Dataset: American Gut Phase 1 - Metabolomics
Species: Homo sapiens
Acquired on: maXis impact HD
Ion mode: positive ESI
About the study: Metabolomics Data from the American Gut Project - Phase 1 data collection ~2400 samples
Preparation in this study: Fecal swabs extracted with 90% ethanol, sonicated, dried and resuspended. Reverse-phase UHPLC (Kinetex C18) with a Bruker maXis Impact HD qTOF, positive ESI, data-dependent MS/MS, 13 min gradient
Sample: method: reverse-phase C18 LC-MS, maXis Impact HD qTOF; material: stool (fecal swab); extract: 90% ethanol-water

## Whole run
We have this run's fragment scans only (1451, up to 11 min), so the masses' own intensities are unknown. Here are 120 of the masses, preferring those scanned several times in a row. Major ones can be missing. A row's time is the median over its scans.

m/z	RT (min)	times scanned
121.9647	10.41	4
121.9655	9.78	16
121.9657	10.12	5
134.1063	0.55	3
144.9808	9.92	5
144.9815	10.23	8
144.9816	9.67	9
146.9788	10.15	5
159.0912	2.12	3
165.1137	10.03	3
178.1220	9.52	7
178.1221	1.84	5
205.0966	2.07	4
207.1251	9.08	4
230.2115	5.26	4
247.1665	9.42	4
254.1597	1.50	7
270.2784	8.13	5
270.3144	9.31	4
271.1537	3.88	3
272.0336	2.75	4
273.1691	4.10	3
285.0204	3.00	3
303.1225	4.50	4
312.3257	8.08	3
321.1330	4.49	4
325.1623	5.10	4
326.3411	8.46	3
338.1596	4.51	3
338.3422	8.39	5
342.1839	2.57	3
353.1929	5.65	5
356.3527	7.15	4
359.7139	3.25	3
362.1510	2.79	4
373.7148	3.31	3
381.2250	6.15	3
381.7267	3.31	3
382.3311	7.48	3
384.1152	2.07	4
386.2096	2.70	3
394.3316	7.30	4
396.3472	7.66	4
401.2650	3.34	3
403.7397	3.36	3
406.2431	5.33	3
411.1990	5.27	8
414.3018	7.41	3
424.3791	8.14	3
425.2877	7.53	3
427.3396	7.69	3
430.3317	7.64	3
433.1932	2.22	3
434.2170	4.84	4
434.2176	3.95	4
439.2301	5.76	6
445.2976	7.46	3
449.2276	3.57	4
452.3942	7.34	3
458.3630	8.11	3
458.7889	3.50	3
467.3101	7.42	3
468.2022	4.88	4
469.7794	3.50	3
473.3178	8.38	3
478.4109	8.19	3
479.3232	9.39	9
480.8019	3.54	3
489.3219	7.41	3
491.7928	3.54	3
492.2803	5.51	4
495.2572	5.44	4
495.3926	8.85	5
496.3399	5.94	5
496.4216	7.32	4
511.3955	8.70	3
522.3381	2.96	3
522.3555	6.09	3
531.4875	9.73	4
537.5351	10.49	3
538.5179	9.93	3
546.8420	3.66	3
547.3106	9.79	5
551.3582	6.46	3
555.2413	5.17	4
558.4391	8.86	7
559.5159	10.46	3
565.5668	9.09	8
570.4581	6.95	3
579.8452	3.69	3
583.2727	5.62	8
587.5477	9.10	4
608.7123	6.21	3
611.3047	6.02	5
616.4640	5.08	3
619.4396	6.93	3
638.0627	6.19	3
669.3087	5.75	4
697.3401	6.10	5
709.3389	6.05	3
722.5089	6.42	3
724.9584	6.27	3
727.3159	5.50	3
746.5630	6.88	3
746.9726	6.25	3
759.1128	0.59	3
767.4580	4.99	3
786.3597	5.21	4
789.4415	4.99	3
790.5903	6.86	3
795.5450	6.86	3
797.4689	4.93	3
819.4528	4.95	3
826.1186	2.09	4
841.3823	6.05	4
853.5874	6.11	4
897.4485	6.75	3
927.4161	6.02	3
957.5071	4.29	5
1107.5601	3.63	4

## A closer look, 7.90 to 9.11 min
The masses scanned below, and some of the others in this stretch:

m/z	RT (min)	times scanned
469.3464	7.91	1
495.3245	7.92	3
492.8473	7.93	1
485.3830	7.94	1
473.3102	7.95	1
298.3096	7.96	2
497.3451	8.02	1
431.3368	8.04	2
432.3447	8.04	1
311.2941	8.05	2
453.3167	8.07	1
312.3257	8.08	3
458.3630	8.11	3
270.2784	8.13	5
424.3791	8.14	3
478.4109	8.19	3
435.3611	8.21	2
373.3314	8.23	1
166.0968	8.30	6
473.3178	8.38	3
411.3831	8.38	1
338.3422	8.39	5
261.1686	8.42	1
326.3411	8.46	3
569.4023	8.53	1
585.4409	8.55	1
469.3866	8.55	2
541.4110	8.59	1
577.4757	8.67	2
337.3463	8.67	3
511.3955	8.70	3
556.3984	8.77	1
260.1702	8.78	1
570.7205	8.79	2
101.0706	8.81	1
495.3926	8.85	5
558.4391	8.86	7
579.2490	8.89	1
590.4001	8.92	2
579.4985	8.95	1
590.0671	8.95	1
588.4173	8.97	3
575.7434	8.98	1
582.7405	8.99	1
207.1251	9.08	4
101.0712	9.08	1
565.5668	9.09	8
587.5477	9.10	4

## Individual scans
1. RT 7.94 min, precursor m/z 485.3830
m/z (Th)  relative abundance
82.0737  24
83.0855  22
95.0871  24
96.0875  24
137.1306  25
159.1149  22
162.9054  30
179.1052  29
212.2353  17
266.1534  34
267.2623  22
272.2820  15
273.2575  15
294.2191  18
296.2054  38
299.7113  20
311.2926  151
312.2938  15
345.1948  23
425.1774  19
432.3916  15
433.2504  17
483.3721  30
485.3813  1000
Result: Best ion formula, uncertain: C28H53O6+. A better scan would help confirm this.

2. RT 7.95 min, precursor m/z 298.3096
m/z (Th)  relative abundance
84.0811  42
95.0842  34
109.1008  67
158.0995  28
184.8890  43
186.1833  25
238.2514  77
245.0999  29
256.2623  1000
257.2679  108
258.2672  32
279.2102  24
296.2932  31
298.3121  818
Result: Losses from the precursor: C3H6 to 256.2623. Ranked ion formulas (unconfirmed): C19H40NO+ 0.84. The first would be C19H39NO as [M+H]+. Assuming C19H40NO+: assigned product ions: 256.2623 C16H34NO+, 238.2514 C16H32N+, 109.1008 C8H13+, 84.0811 C5H10N+. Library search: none.

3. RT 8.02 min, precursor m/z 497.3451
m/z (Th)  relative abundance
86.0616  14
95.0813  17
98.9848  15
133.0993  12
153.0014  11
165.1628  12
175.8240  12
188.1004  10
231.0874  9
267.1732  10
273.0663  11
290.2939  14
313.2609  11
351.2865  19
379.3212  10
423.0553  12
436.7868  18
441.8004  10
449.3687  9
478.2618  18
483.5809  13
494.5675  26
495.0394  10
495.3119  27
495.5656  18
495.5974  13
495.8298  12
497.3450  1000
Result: Best ion formula, uncertain: C28H49O7+. A better scan would help confirm this.

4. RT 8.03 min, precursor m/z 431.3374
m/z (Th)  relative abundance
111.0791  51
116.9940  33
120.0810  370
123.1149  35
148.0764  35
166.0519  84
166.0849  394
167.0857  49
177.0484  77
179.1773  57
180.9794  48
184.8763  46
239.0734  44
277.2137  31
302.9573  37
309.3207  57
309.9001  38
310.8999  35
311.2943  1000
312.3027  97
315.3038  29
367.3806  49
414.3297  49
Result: By mass alone: 120.0810 C8H10N+. Possible markers: 120.0810 (phenylalanine immonium). Ranked ion formulas (unconfirmed): C25H43N4O2+ 0.31. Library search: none.

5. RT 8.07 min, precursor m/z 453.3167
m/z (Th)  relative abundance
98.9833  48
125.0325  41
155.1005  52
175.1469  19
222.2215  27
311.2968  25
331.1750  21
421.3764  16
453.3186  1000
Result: Best ion formula, uncertain: C24H46NaO6+. A better scan would help confirm this.

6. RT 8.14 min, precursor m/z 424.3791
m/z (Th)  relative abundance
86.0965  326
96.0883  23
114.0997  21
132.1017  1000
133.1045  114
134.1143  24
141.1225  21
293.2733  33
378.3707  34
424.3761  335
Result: Best ion formula, uncertain: C26H50NO3+. A better scan would help confirm this. Confidence 0.80.
Assigned peaks: 424.3761 C26H50NO3+ precursor; 132.1017 C6H14NO2+; 86.0965 C5H12N+

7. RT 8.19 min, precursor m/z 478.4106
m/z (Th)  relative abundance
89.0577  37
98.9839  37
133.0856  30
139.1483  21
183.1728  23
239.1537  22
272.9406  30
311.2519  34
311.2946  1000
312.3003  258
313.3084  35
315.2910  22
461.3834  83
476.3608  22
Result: The ion is C26H56NO6+. Some main peaks are unassigned, so the spectrum may be mixed.

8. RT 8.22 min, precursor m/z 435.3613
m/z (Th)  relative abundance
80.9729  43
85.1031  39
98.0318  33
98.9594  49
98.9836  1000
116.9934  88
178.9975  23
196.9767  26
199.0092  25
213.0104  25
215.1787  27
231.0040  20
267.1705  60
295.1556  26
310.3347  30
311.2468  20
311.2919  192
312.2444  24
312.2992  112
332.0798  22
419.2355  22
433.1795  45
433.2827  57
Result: C24H52O4P+; most likely C24H51O4P as [M+H]+. No structure assigned. A better scan would help confirm this. Confidence 0.74.
Assigned peaks: 267.1705 C12H28O4P+; 98.9836 H4O4P+; 80.9729 H2O3P+

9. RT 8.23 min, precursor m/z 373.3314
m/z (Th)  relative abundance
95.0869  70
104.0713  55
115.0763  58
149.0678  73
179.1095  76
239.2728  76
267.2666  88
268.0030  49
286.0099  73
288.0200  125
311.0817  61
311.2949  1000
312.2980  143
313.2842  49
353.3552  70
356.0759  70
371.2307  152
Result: C22H45O4+; most likely C22H44O4 as [M+H]+. No structure assigned. A better scan would help confirm this. Confidence 0.77.
Ranked candidates for C22H44O4 [M+H]+: 2-(2-hydroxyethoxy)ethyl octadecanoate, CCCCCCCCCCCCCCCCCC(=O)OCCOCCO: 0.35; 2-(2-hydroxyethoxy)ethyl 16-methylheptadecanoate, CC(C)CCCCCCCCCCCCCCC(=O)OCCOCCO: 0.20; 2-(2-hydroxyethoxy)ethyl 2-octyldecanoate, CCCCCCCCC(CCCCCCCC)C(=O)OCCOCCO: 0.05; not listed: 0.40
Assigned peaks: 311.2949 C20H39O2+ (loss of C2H6O2); 267.2666 C18H35O+; 239.2728 C17H35+

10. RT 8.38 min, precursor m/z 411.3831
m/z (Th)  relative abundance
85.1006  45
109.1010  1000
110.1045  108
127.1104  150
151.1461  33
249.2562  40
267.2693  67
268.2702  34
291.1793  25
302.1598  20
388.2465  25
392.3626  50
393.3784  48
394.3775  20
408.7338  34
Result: C26H51O3+; most likely C26H50O3 as [M+H]+. No structure assigned. A better scan would help confirm this. Confidence 0.76.
Ranked candidates for C26H50O3 [M+H]+: 4-(oxolan-2-yl)butan-2-yl octadecanoate, CCCCCCCCCCCCCCCCCC(=O)OC(C)CCC1CCCO1: 0.13; octyl (Z,12R)-12-hydroxyoctadec-9-enoate, CCCCCCCCOC(=O)CCCCCCCC=CCC(O)CCCCCC: 0.03; not listed: 0.84
Assigned peaks: 249.2562 C18H33+; 109.1010 C8H13+; 85.1006 C6H13+

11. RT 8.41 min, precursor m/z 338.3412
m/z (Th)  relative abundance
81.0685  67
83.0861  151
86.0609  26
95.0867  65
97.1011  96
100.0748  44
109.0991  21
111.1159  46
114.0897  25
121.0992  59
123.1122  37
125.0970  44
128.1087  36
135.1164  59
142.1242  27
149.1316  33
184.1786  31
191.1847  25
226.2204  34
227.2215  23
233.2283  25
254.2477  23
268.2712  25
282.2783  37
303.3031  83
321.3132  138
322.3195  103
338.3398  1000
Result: C22H44NO+; most likely C22H43NO as [M+H]+. No structure assigned. A better scan would help confirm this. Confidence 0.87.
Assigned peaks: 338.3398 C22H44NO+ precursor; 321.3132 C22H41O+ (loss of NH3); 303.3031 C22H39+ (loss of H2O + NH3); 282.2783 C18H36NO+ (loss of C4H8); 254.2477 C16H32NO+ (loss of C6H12); 149.1316 C11H17+; 135.1164 C10H15+; 111.1159 C8H15+; 100.0748 C5H10NO+; 97.1011 C7H13+; 83.0861 C6H11+

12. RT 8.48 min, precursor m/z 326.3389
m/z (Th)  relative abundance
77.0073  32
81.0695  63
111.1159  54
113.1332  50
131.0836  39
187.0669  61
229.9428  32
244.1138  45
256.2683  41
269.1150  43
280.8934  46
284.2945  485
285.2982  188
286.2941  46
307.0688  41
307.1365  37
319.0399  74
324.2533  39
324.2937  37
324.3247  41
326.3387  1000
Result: By mass alone: 111.1159 C8H15+, 81.0695 C6H9+. No formula scored well. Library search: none.

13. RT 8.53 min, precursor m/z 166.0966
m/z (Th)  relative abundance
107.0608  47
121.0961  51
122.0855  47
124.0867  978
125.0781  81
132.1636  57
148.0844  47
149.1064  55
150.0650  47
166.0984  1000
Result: C8H12N3O+; most likely C8H11N3O as [M+H]+. No structure assigned. A better scan would help confirm this. Confidence 0.77.
Ranked candidates for C8H11N3O [M+H]+: N-(4,6-dimethylpyrimidin-2-yl)acetamide, CC(=O)Nc1nc(C)cc(C)n1: 0.26; not listed: 0.74
Assigned peaks: 166.0984 C8H12N3O+ precursor; 150.0650 C7H8N3O+ (loss of CH4); 124.0867 C6H10N3+ (loss of C2H2O); 107.0608 C6H7N2+ (loss of C2H5NO)

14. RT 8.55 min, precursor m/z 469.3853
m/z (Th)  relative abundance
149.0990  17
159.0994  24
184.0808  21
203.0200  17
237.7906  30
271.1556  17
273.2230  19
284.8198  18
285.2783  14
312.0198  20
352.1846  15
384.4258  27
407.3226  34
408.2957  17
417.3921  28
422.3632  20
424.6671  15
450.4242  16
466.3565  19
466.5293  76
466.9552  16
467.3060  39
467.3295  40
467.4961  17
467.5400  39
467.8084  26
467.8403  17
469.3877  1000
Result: Best ion formula, uncertain: C26H54NaO5+. This ion alone may not settle the call.

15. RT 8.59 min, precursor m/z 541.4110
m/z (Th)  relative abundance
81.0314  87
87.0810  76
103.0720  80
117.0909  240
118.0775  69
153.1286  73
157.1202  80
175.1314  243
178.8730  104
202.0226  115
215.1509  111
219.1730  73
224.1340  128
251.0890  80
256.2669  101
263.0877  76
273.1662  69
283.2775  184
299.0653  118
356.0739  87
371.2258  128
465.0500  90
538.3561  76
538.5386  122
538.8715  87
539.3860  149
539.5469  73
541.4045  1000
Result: By mass alone: 117.0909 C6H13O2+, 87.0810 C5H11O+. No formula scored well. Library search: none.

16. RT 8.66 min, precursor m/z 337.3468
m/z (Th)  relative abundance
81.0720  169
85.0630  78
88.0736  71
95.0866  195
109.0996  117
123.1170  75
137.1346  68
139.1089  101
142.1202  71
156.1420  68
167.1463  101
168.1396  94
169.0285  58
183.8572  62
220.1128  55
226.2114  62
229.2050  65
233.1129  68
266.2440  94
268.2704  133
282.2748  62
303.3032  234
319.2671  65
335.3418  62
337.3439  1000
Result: Best ion formula, uncertain: C23H45O+. A better scan would help confirm this.

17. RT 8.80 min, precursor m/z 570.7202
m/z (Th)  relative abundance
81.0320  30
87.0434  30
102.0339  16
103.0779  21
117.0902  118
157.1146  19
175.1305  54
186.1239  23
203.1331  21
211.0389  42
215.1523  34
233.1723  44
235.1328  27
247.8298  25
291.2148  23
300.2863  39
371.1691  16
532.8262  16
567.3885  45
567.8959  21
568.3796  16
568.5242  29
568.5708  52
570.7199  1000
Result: By mass alone: 102.0339 C7H4N+, 87.0434 C4H7O2+. No formula scored well. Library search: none.

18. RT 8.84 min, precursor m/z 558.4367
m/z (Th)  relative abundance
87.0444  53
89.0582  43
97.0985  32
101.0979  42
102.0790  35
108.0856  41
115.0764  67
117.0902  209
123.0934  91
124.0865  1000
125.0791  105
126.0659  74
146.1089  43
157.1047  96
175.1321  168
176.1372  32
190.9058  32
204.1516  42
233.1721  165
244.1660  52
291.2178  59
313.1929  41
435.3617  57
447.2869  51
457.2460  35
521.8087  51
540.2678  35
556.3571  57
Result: By mass alone: 126.0659 C5H8N3O+, 124.0865 C6H10N3+, 87.0444 C4H7O2+. No formula scored well. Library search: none.

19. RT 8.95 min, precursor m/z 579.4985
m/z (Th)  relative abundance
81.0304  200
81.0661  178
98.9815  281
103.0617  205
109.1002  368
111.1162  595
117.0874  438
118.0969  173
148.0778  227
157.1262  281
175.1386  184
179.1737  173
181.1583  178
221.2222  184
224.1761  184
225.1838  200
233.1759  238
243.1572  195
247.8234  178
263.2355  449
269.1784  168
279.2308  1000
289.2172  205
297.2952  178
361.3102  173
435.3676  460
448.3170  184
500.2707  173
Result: Best ion formula, uncertain: C36H67O5+.

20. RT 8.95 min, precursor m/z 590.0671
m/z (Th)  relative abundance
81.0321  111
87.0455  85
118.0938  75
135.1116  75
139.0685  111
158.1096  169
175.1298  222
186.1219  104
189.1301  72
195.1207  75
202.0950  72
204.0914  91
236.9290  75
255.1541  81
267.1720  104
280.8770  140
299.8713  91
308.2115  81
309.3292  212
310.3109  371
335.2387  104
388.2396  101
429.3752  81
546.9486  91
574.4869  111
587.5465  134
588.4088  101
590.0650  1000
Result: Likely inorganic or metal-containing ion. A better scan would help confirm this. Confidence 0.78.

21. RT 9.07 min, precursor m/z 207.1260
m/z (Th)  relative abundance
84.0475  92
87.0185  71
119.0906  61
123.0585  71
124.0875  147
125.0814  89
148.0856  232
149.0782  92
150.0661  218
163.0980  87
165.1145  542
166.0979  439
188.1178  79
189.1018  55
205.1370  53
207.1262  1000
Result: Losses from the precursor: C2H2O to 165.1145. No formula scored well. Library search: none.

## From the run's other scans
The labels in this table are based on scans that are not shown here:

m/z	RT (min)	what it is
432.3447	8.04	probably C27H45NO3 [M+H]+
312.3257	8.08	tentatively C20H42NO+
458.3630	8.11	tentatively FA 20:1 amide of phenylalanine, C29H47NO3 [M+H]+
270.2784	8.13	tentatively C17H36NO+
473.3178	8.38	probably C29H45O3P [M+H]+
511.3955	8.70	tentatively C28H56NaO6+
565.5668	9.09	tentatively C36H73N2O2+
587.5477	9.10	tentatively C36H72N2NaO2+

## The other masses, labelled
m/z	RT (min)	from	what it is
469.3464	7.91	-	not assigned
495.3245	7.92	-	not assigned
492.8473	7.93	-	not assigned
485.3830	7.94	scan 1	tentatively C28H53O6+
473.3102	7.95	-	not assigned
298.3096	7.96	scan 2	not assigned
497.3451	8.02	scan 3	tentatively C28H49O7+
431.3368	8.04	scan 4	not assigned
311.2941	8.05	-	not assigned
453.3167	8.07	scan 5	tentatively C24H46NaO6+
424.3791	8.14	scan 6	tentatively C26H50NO3+
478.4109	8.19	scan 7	probably C26H56NO6+ (the spectrum may be mixed)
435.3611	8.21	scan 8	probably C24H51O4P [M+H]+
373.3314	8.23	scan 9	probably C22H44O4 [M+H]+
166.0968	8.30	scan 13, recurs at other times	probably C8H11N3O [M+H]+ (perhaps background, or a peak's tail)
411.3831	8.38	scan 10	probably C26H50O3 [M+H]+
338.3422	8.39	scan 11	probably C22H43NO [M+H]+
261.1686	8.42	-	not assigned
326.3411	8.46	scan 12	not assigned
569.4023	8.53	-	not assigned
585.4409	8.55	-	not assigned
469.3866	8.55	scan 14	tentatively C26H54NaO5+
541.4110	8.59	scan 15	not assigned
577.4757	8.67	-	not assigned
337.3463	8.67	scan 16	tentatively C23H45O+
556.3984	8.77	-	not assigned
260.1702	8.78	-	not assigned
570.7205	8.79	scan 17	not assigned
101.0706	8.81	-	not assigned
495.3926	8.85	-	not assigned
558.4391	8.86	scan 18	not assigned
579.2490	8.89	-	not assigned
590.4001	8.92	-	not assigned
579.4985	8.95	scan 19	tentatively C36H67O5+
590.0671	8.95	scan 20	probably an inorganic or metal-containing ion
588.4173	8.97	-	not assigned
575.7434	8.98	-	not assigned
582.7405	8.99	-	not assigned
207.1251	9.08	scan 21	not assigned
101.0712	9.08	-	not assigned